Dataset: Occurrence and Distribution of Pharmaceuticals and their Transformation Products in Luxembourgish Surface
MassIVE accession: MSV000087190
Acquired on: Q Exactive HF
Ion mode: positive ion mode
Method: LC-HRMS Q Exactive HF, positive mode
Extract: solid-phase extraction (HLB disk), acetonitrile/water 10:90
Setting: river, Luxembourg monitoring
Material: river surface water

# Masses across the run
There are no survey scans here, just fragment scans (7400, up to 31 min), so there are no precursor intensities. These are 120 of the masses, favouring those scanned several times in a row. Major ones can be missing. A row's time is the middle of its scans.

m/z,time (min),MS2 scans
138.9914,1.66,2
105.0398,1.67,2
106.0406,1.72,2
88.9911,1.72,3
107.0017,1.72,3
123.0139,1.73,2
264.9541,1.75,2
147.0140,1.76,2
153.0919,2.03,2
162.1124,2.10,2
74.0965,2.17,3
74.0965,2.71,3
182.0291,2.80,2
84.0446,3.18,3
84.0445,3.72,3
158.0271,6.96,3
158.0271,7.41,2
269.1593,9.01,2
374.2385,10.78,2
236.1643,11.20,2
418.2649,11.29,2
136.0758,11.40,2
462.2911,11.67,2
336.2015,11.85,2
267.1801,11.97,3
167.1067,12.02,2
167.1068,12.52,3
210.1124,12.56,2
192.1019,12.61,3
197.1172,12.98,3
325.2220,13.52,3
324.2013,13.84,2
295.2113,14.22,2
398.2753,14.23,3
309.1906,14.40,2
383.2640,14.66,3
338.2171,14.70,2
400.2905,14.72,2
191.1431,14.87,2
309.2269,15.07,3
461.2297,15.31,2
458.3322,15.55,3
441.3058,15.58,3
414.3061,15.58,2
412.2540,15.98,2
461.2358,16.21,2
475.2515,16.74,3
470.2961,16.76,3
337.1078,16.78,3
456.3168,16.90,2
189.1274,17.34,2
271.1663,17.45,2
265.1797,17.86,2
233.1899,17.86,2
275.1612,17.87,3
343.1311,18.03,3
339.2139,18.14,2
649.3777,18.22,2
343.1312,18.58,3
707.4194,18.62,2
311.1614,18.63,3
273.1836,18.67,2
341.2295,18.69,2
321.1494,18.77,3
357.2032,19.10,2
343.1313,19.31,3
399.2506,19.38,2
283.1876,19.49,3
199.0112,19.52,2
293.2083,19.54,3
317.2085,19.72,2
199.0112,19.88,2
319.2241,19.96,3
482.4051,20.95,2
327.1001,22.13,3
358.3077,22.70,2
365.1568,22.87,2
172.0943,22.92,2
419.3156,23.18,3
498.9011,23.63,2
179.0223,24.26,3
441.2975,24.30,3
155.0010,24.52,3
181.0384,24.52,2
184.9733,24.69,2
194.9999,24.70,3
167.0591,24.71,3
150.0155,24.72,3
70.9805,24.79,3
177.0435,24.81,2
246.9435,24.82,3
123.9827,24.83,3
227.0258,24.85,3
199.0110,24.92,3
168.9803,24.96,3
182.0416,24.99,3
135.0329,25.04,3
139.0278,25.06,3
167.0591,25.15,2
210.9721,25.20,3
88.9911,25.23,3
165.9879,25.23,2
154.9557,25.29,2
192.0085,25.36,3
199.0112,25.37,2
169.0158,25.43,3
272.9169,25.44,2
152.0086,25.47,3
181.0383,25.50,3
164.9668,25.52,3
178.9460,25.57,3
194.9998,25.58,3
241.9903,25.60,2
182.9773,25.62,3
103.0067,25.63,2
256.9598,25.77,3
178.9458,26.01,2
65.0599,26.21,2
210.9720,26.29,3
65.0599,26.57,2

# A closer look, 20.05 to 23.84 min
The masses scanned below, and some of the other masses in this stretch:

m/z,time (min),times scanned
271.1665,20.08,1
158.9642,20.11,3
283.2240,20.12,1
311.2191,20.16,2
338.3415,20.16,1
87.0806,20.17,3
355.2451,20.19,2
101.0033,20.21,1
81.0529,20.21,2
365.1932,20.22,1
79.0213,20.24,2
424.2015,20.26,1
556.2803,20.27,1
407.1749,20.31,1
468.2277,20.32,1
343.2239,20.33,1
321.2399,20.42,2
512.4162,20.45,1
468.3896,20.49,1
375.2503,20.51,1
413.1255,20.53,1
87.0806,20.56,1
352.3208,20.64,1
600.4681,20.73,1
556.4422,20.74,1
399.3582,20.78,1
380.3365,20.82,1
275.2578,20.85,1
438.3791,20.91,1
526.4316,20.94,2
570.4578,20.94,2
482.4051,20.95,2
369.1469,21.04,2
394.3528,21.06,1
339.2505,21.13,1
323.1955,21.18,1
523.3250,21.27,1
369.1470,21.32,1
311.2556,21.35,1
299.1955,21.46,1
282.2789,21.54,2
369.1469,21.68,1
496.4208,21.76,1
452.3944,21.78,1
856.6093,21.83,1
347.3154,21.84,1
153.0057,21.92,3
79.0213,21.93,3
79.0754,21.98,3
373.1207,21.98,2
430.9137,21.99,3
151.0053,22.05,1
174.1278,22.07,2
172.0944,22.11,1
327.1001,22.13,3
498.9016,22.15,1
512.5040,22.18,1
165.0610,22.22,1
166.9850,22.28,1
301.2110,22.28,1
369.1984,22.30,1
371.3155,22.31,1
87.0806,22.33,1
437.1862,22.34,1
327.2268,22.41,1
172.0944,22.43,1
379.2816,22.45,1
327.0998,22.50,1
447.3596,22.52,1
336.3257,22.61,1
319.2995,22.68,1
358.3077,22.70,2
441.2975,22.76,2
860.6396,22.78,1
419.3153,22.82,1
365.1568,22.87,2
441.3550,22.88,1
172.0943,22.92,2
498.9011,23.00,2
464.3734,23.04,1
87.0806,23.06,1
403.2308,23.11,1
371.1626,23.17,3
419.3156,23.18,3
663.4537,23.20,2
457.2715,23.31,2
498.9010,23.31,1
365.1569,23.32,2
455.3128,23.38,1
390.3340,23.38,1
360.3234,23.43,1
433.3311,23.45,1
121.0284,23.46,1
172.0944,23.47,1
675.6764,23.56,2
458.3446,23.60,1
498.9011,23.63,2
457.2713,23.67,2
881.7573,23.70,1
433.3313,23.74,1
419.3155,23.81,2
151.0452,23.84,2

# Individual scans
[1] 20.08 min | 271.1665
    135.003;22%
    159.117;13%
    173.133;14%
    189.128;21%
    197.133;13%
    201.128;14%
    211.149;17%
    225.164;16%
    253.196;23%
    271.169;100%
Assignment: The ion is C16H24NaO2+. Another ion of the same compound would help confirm this. (p = 0.95).
Peaks:
- 159.117 C12H15+
- 173.133 C13H17+ (C3H7NaO2 lost)
- 189.128 C13H17O+ (C3H7NaO lost)
- 197.133 C15H17+
- 201.128 C14H17O+
- 211.149 C16H19+
- 271.169 precursor

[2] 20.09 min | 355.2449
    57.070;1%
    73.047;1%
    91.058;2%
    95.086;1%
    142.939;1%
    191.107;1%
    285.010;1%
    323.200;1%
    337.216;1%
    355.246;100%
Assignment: Ion formula probably C18H36NaO5+. Another ion of the same compound would help confirm this.

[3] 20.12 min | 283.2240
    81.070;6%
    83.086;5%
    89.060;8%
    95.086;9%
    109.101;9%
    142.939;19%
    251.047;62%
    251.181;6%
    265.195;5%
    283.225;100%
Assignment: Fragments with one fitting formula: 89.060 C4H9O2+, 83.086 C6H11+, 81.070 C6H9+.

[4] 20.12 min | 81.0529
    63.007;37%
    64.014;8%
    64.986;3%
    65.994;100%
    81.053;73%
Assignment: Ion formula probably C5H6N+. What was isolated is the M+1 isotope of that ion.

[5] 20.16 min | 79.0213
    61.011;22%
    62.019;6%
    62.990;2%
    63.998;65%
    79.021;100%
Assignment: [M+H]+ of C2H6OS: Dimethyl sulfoxide, C[S+](C)[O-]. (p = 0.90).
Peaks:
- 61.011 C2H5S+ (H2O lost)
- 79.021 precursor
Chance of each structure for C2H6OS [M+H]+:
- Dimethyl sulfoxide, C[S+](C)[O-]: 90%
- other: 10%

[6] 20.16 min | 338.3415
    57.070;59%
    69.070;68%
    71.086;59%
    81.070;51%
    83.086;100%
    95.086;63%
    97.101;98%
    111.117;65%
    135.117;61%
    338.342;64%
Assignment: FA 22:1 amide, C22H43NO, [M+H]+ (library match). Belongs to fatty acid amide.
Peaks:
- 57.070 C4H9+
- 69.070 C5H9+
- 71.086 C5H11+
- 81.070 C6H9+
- 83.086 C6H11+
- 95.086 C7H11+
- 97.101 C7H13+
- 111.117 C8H15+
- 135.117 C10H15+
- 338.342 precursor

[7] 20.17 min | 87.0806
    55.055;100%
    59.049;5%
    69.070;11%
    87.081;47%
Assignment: C5H11O+; most likely C5H10O as [M+H]+. No structure assigned. (p = 1.00). Likely class: Organooxygen compounds.
Peaks:
- 55.055 C4H7+ (CH4O lost)
- 59.049 C3H7O+ (C2H4 lost)
- 69.070 C5H9+ (H2O lost)
- 87.081 precursor
Chance of each structure for C5H10O [M+H]+:
- Pentanal, CCCCC=O: 6%
- 2-Pentanone, CCCC(C)=O: 5%
- Isovaleraldehyde, CC(C)CC=O: 5%
- other: 84%

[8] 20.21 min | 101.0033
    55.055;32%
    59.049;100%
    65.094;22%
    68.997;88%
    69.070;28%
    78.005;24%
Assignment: The ion is C2H6NaOS+. Another ion of the same compound would help confirm this.

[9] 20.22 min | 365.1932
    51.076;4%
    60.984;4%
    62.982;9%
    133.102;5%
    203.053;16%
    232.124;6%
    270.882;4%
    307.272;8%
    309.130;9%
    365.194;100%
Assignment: Ion formula probably C18H30NaO6+.

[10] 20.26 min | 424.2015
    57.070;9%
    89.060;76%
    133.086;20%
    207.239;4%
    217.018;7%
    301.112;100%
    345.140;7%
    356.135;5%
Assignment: C20H36Cl2NO4+; most likely C20H32Cl2O4 as [M+NH4]+. No structure assigned. Some main peaks are unassigned, so the spectrum may be mixed.

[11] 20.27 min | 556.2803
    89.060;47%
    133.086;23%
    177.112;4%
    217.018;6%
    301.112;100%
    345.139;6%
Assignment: Fragments with one fitting formula: 133.086 C6H13O3+, 89.060 C4H9O2+. Often a marker: 133.086 (polyethylene glycol unit), 89.060 (polyethylene glycol unit); isomers are possible.

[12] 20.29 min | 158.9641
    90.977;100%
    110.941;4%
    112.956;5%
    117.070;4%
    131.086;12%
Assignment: Likely salt cluster ion. (p = 0.80)

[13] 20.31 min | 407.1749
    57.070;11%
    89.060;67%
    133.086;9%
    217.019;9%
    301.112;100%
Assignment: Appears at about the same time as scan 10, and the two masses fit one molecule, C20H32Cl2O4, as [M+NH4]+ there and [M+H]+ here. So this ion is probably C20H33Cl2O4+.
Peaks:
- 57.070 C4H9+
- 217.019 C10H11Cl2O+
- 301.112 C16H23Cl2O+

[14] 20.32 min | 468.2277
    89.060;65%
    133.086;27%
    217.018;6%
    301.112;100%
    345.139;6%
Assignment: Fragments with one fitting formula: 133.086 C6H13O3+, 89.060 C4H9O2+. Often a marker: 133.086 (polyethylene glycol unit), 89.060 (polyethylene glycol unit); isomers are possible.

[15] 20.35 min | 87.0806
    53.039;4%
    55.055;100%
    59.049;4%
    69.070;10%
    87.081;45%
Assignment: C5H11O+; most likely C5H10O as [M+H]+. No structure assigned. (p = 1.00). Likely class: Organooxygen compounds.
Peaks:
- 53.039 C4H5+
- 55.055 C4H7+ (CH4O lost)
- 59.049 C3H7O+ (C2H4 lost)
- 69.070 C5H9+ (H2O lost)
- 87.081 precursor
Chance of each structure for C5H10O [M+H]+:
- Pentanal, CCCCC=O: 6%
- 2-Pentanone, CCCC(C)=O: 5%
- Isovaleraldehyde, CC(C)CC=O: 5%
- other: 84%

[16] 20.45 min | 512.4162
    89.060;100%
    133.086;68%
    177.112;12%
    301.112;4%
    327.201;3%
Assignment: C26H58NO8+; most likely C26H54O8 as [M+NH4]+. No structure assigned. (p = 0.94). Likely class: Organooxygen compounds.
Peaks:
- 89.060 C4H9O2+
- 133.086 C6H13O3+
- 177.112 C8H17O4+
Chance of each structure for C26H54O8 [M+NH4]+:
- Dodecylheptaglycol, CCCCCCCCCCCCOCCOCCOCCOCCOCCOCCOCCO: 32%
- CCCCCCCCCCC(C)OCCOCCOCCOCCOCCOCCOCCO (in silico): 4%
- other: 64%

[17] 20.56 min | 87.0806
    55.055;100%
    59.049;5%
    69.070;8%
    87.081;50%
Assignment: C5H11O+; most likely C5H10O as [M+H]+. No structure assigned. (p = 1.00).
Peaks:
- 55.055 C4H7+ (CH4O lost)
- 59.049 C3H7O+ (C2H4 lost)
- 69.070 C5H9+ (H2O lost)
- 87.081 precursor
Chance of each structure for C5H10O [M+H]+:
- Pentanal, CCCCC=O: 6%
- 2-Pentanone, CCCC(C)=O: 5%
- Isovaleraldehyde, CC(C)CC=O: 5%
- other: 84%

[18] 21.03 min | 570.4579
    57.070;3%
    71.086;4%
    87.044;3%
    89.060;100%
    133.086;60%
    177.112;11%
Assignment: C29H64NO9+; most likely C29H60O9 as [M+NH4]+. No structure assigned. (p = 0.94). Likely class: Organooxygen compounds.
Peaks:
- 71.086 C5H11+
- 89.060 C4H9O2+
- 133.086 C6H13O3+
- 177.112 C8H17O4+
Chance of each structure for C29H60O9 [M+NH4]+:
- CCCCCCCCCCCC(C)OCCOCCOCCOCCOCCOCCOCCOCCO: 26%
- CCCCCCCCCCCCCOCCOCCOCCOCCOCCOCCOCCOCCO: 14%
- CCCCCCCCCCC(CC)OCCOCCOCCOCCOCCOCCOCCOCCO (in silico): 4%
- CCCCCCC(CCCCCC)OCCOCCOCCOCCOCCOCCOCCOCCO (in silico): 3%
- other: 53%

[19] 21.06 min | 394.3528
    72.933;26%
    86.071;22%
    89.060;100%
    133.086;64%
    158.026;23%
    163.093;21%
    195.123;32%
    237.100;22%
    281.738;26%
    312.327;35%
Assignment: Ion formula probably C21H48NO5+. (p = 0.81).
Peaks:
- 195.123 C8H19O5+
- 312.327 C20H42NO+

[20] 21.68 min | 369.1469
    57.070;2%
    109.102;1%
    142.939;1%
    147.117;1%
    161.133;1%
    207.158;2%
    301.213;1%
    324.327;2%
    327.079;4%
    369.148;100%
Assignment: Fragments with one fitting formula: 161.133 C12H17+, 147.117 C11H15+, 109.102 C8H13+, 57.070 C4H9+.

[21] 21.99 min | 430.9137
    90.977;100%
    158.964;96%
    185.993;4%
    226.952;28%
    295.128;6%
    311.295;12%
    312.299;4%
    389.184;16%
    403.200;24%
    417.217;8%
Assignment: Likely salt cluster ion. (p = 0.84)

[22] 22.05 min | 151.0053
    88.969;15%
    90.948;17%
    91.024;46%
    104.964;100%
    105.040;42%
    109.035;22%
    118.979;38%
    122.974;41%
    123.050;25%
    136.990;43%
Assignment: Probably not a sample metabolite as such: iron adduct ion, FeC3H11O3+. (p = 0.97)

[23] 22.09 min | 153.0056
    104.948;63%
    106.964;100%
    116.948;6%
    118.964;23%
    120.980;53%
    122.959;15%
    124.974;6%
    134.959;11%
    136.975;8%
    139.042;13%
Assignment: Likely inorganic or metal-containing ion. (p = 0.80)

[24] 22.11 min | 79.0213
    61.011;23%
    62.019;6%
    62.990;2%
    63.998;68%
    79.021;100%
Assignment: [M+H]+ of C2H6OS: Dimethyl sulfoxide, C[S+](C)[O-]. (p = 0.90).
Peaks:
- 61.011 C2H5S+ (H2O lost)
- 79.021 precursor
Chance of each structure for C2H6OS [M+H]+:
- Dimethyl sulfoxide, C[S+](C)[O-]: 90%
- other: 10%

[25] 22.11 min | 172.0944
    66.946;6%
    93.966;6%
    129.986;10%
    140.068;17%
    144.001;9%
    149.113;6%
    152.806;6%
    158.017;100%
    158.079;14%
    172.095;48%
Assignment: Probably not a sample metabolite as such: magnesium adduct ion, MgC7H16O3+. (p = 0.76)

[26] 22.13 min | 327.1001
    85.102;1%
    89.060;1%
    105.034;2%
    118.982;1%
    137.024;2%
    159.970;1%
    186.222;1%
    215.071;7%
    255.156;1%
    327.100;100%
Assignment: Fragments with one fitting formula: 89.060 C4H9O2+, 85.102 C6H13+. Often a marker: 89.060 (polyethylene glycol unit); isomers are possible. Candidate ion formulas, none certain: C14H19N2O5S+ 0.11.

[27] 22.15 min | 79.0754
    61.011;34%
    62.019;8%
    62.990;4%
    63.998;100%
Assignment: Ion formula probably C3H11O2+. Another ion of the same compound would help confirm this.

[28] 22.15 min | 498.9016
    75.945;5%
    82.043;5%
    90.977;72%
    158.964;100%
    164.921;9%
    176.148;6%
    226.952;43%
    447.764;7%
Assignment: Likely salt cluster ion. (p = 0.96)

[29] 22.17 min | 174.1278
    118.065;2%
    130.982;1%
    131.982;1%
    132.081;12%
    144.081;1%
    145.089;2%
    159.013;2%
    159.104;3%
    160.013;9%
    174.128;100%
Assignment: [M+H]+ of C12H15N; best candidate, uncertain: 2,2,4-Trimethyl-1,2-dihydroquinoline, CC1=CC(C)(C)Nc2ccccc21. (p = 0.68).
Peaks:
- 118.065 C8H8N+ (C4H8 lost)
- 132.081 C9H10N+ (C3H6 lost)
- 144.081 C10H10N+ (C2H6 lost)
- 145.089 C10H11N+•
- 159.104 C11H13N+•
- 174.128 precursor
Chance of each structure for C12H15N [M+H]+:
- 2,2,4-Trimethyl-1,2-dihydroquinoline, CC1=CC(C)(C)Nc2ccccc21: 68%
- other: 32%

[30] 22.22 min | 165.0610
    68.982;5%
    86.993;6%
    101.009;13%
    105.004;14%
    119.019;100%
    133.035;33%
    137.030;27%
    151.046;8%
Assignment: Probably not a sample metabolite as such: magnesium adduct ion, MgC4H13O5+. (p = 0.94)

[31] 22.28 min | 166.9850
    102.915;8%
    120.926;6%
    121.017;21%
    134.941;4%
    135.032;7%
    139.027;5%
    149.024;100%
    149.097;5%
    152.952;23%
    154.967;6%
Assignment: Likely inorganic or metal-containing ion. A better scan would help confirm this. (p = 0.78)

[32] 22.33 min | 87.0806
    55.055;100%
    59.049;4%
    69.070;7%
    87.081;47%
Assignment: C5H11O+; most likely C5H10O as [M+H]+. No structure assigned. (p = 1.00). Likely class: Organooxygen compounds.
Peaks:
- 55.055 C4H7+ (CH4O lost)
- 69.070 C5H9+ (H2O lost)
- 87.081 precursor
Chance of each structure for C5H10O [M+H]+:
- Pentanal, CCCCC=O: 6%
- 2-Pentanone, CCCC(C)=O: 5%
- Isovaleraldehyde, CC(C)CC=O: 5%
- other: 84%

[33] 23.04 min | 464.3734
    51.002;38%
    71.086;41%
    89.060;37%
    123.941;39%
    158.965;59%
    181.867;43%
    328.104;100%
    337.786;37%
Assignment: Ion formula probably C28H50NO4+.

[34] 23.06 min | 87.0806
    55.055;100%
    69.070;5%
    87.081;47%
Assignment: C5H11O+; most likely C5H10O as [M+H]+. No structure assigned. (p = 1.00). Likely class: Organooxygen compounds.
Peaks:
- 55.055 C4H7+ (CH4O lost)
- 69.070 C5H9+ (H2O lost)
- 87.081 precursor
Chance of each structure for C5H10O [M+H]+:
- Pentanal, CCCCC=O: 6%
- 2-Pentanone, CCCC(C)=O: 5%
- Isovaleraldehyde, CC(C)CC=O: 5%
- other: 84%

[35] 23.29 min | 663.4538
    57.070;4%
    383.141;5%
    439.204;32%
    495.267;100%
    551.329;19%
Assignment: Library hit: Tris(2,4-di-tert-butylphenyl)phosphate; C42H63O4P; [M+H]+; CC(C)(C)c1ccc(OP(=O)(Oc2ccc(C(C)(C)C)cc2C(C)(C)C)Oc2ccc(C(C)(C)C)cc2C(C)(C)C)c(C(C)(C)C)c1. Compound class: Organic acids and derivatives > Organic phosphoric acids and derivatives.
Peaks:
- 383.141 C22H24O4P+
- 439.204 C26H32O4P+
- 495.267 C30H40O4P+
- 551.329 C34H48O4P+

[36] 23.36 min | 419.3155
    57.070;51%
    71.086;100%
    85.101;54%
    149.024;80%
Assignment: Level 4: C26H43O4+.
Peaks:
- 57.070 C4H9+
- 71.086 C5H11+
- 85.101 C6H13+
- 149.024 C8H5O3+

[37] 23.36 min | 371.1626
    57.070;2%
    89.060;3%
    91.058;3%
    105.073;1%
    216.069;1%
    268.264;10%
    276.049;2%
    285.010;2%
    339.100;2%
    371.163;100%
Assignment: Fragments with one fitting formula: 89.060 C4H9O2+, 57.070 C4H9+. Often a marker: 89.060 (polyethylene glycol unit); isomers are possible.

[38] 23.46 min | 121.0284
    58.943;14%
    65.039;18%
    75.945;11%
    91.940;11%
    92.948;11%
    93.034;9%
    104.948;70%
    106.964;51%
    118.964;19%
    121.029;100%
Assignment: Ion formula probably C7H5O2+. Some main peaks are unassigned, so the spectrum may be mixed.

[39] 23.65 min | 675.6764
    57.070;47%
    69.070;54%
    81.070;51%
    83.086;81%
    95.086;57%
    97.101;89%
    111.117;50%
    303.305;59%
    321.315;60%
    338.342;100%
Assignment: The ion is C44H87N2O2+. (p = 0.99).
Peaks:
- 57.070 C4H9+
- 69.070 C5H9+
- 81.070 C6H9+
- 83.086 C6H11+
- 95.086 C7H11+
- 97.101 C7H13+
- 111.117 C8H15+
- 303.305 C22H39+
- 321.315 C22H41O+
- 338.342 C22H44NO+

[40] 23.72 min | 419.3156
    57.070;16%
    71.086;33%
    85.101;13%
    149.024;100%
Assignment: Precursor ion composition C26H43O4+; no structure assigned.
Peaks:
- 57.070 C4H9+
- 71.086 C5H11+
- 85.101 C6H13+
- 149.024 C8H5O3+

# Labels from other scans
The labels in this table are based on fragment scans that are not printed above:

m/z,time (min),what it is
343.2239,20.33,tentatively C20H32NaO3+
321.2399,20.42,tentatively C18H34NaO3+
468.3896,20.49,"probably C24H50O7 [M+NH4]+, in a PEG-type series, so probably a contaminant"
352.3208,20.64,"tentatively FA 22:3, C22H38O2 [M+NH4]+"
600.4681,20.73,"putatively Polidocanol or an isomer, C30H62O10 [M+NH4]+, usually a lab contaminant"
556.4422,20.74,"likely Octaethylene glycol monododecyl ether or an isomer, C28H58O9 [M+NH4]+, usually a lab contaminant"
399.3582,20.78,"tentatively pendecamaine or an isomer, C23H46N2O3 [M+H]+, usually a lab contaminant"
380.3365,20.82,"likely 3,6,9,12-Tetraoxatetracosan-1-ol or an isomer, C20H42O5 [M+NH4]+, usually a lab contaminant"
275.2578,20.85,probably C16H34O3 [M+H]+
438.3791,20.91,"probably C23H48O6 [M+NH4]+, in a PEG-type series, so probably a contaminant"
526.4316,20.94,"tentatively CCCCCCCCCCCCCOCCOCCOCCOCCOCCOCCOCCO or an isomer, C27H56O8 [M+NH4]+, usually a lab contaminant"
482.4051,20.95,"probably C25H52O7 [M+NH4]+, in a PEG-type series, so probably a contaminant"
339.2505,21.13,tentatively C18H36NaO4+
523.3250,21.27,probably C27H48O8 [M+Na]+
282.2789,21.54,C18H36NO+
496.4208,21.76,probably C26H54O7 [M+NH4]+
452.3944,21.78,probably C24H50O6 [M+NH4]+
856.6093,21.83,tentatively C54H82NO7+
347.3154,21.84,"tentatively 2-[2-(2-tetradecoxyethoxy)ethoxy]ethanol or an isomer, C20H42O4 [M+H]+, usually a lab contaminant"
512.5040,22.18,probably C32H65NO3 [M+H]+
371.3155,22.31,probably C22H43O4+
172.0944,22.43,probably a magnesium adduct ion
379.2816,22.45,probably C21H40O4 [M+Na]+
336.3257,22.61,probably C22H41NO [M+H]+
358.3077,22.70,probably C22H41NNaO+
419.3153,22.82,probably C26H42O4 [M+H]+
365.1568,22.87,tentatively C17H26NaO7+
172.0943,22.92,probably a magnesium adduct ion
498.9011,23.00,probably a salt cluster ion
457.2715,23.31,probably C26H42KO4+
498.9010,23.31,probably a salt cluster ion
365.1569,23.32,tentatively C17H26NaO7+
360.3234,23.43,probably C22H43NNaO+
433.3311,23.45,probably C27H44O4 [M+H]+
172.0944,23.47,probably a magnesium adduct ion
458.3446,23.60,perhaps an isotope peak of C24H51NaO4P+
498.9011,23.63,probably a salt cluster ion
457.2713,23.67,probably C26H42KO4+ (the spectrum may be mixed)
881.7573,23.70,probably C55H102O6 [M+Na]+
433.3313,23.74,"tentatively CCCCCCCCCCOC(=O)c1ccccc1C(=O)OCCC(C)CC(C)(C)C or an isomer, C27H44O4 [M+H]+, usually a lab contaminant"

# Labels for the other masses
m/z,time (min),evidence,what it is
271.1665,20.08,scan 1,probably C16H24NaO2+
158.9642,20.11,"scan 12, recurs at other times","probably a salt cluster ion (perhaps background, or a peak's tail)"
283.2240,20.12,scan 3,no label
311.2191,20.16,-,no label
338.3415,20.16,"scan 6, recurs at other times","putatively FA 22:1 amide, C22H43NO [M+H]+, usually a lab contaminant (perhaps background, or a peak's tail)"
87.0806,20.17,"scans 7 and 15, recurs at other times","probably C5H10O [M+H]+ (perhaps background, or a peak's tail)"
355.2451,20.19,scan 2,tentatively C18H36NaO5+
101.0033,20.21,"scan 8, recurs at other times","probably C2H6NaOS+ (perhaps background, or a peak's tail)"
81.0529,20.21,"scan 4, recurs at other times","perhaps an isotope peak of C5H6N+ (perhaps background, or a peak's tail)"
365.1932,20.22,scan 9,tentatively C18H30NaO6+
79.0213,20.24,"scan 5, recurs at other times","Dimethyl sulfoxide, C2H6OS [M+H]+, usually a lab contaminant (perhaps background, or a peak's tail)"
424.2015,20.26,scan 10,probably C20H32Cl2O4 [M+NH4]+ (the spectrum may be mixed)
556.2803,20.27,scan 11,no label
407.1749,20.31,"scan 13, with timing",probably [M+H]+ of the molecule that gives 424.2015 (C20H32Cl2O4)
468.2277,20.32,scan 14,no label
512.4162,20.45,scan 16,"probably C26H54O8 [M+NH4]+, in a PEG-type series, so probably a contaminant"
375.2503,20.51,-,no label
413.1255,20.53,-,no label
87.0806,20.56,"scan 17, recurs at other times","probably C5H10O [M+H]+ (perhaps background, or a peak's tail)"
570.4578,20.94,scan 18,"probably C29H60O9 [M+NH4]+, in a PEG-type series, so probably a contaminant"
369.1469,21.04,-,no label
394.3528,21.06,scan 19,"tentatively C21H48NO5+, in a PEG-type series, so probably a contaminant"
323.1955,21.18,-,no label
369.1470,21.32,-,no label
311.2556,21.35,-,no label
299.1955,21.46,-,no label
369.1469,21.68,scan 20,no label
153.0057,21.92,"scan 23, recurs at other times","probably an inorganic or metal-containing ion (perhaps background, or a peak's tail)"
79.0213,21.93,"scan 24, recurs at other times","Dimethyl sulfoxide, C2H6OS [M+H]+, usually a lab contaminant (perhaps background, or a peak's tail)"
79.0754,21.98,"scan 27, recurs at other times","tentatively C3H11O2+ (perhaps background, or a peak's tail)"
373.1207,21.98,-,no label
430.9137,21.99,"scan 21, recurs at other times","probably a salt cluster ion (perhaps background, or a peak's tail)"
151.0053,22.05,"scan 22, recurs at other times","probably an iron adduct ion (perhaps background, or a peak's tail)"
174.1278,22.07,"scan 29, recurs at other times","tentatively 2,2,4-Trimethyl-1,2-dihydroquinoline, C12H15N [M+H]+, usually a lab contaminant (perhaps background, or a peak's tail)"
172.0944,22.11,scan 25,probably a magnesium adduct ion
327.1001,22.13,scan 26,no label
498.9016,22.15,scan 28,probably a salt cluster ion
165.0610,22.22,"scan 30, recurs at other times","probably a magnesium adduct ion (perhaps background, or a peak's tail)"
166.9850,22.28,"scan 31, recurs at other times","probably an inorganic or metal-containing ion (perhaps background, or a peak's tail)"
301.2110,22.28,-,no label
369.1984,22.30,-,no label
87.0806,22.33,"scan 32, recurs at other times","probably C5H10O [M+H]+ (perhaps background, or a peak's tail)"
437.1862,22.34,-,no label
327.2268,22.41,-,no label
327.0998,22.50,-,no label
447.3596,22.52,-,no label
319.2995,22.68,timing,probably [M+H-NH3]+ of the molecule that gives 336.3257 (C22H41NO)
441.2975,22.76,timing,probably [M+Na]+ of the molecule that gives 419.3153 (C26H42O4)
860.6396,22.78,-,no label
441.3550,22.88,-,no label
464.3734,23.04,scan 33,tentatively C28H50NO4+
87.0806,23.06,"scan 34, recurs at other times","probably C5H10O [M+H]+ (perhaps background, or a peak's tail)"
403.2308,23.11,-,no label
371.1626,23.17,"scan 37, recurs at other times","no label (perhaps background, or a peak's tail)"
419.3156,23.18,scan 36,C26H43O4+
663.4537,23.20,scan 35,"putatively Tris(2,4-di-tert-butylphenyl)phosphate, C42H63O4P [M+H]+, usually a lab contaminant"
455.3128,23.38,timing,probably [M+Na]+ of the molecule that gives 433.3311 (C27H44O4)
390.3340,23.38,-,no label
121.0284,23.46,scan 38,tentatively C7H5O2+ (the spectrum may be mixed)
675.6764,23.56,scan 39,C44H87N2O2+
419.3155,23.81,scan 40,C26H43O4+
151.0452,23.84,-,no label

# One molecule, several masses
- At 20.26 min, 2 masses probably come from one molecule, C20H32Cl2O4: 424.2015 [M+NH4]+ and 407.1749 [M+H]+.
- At 22.61 min, 2 masses probably come from one molecule, C22H41NO: 336.3257 [M+H]+ and 319.2995 [M+H-NH3]+.
- At 22.82 min, 2 masses probably come from one molecule, C26H42O4: 419.3153 [M+H]+ and 441.2975 [M+Na]+.
- At 23.45 min, 2 masses probably come from one molecule, C27H44O4: 433.3311 [M+H]+ and 455.3128 [M+Na]+.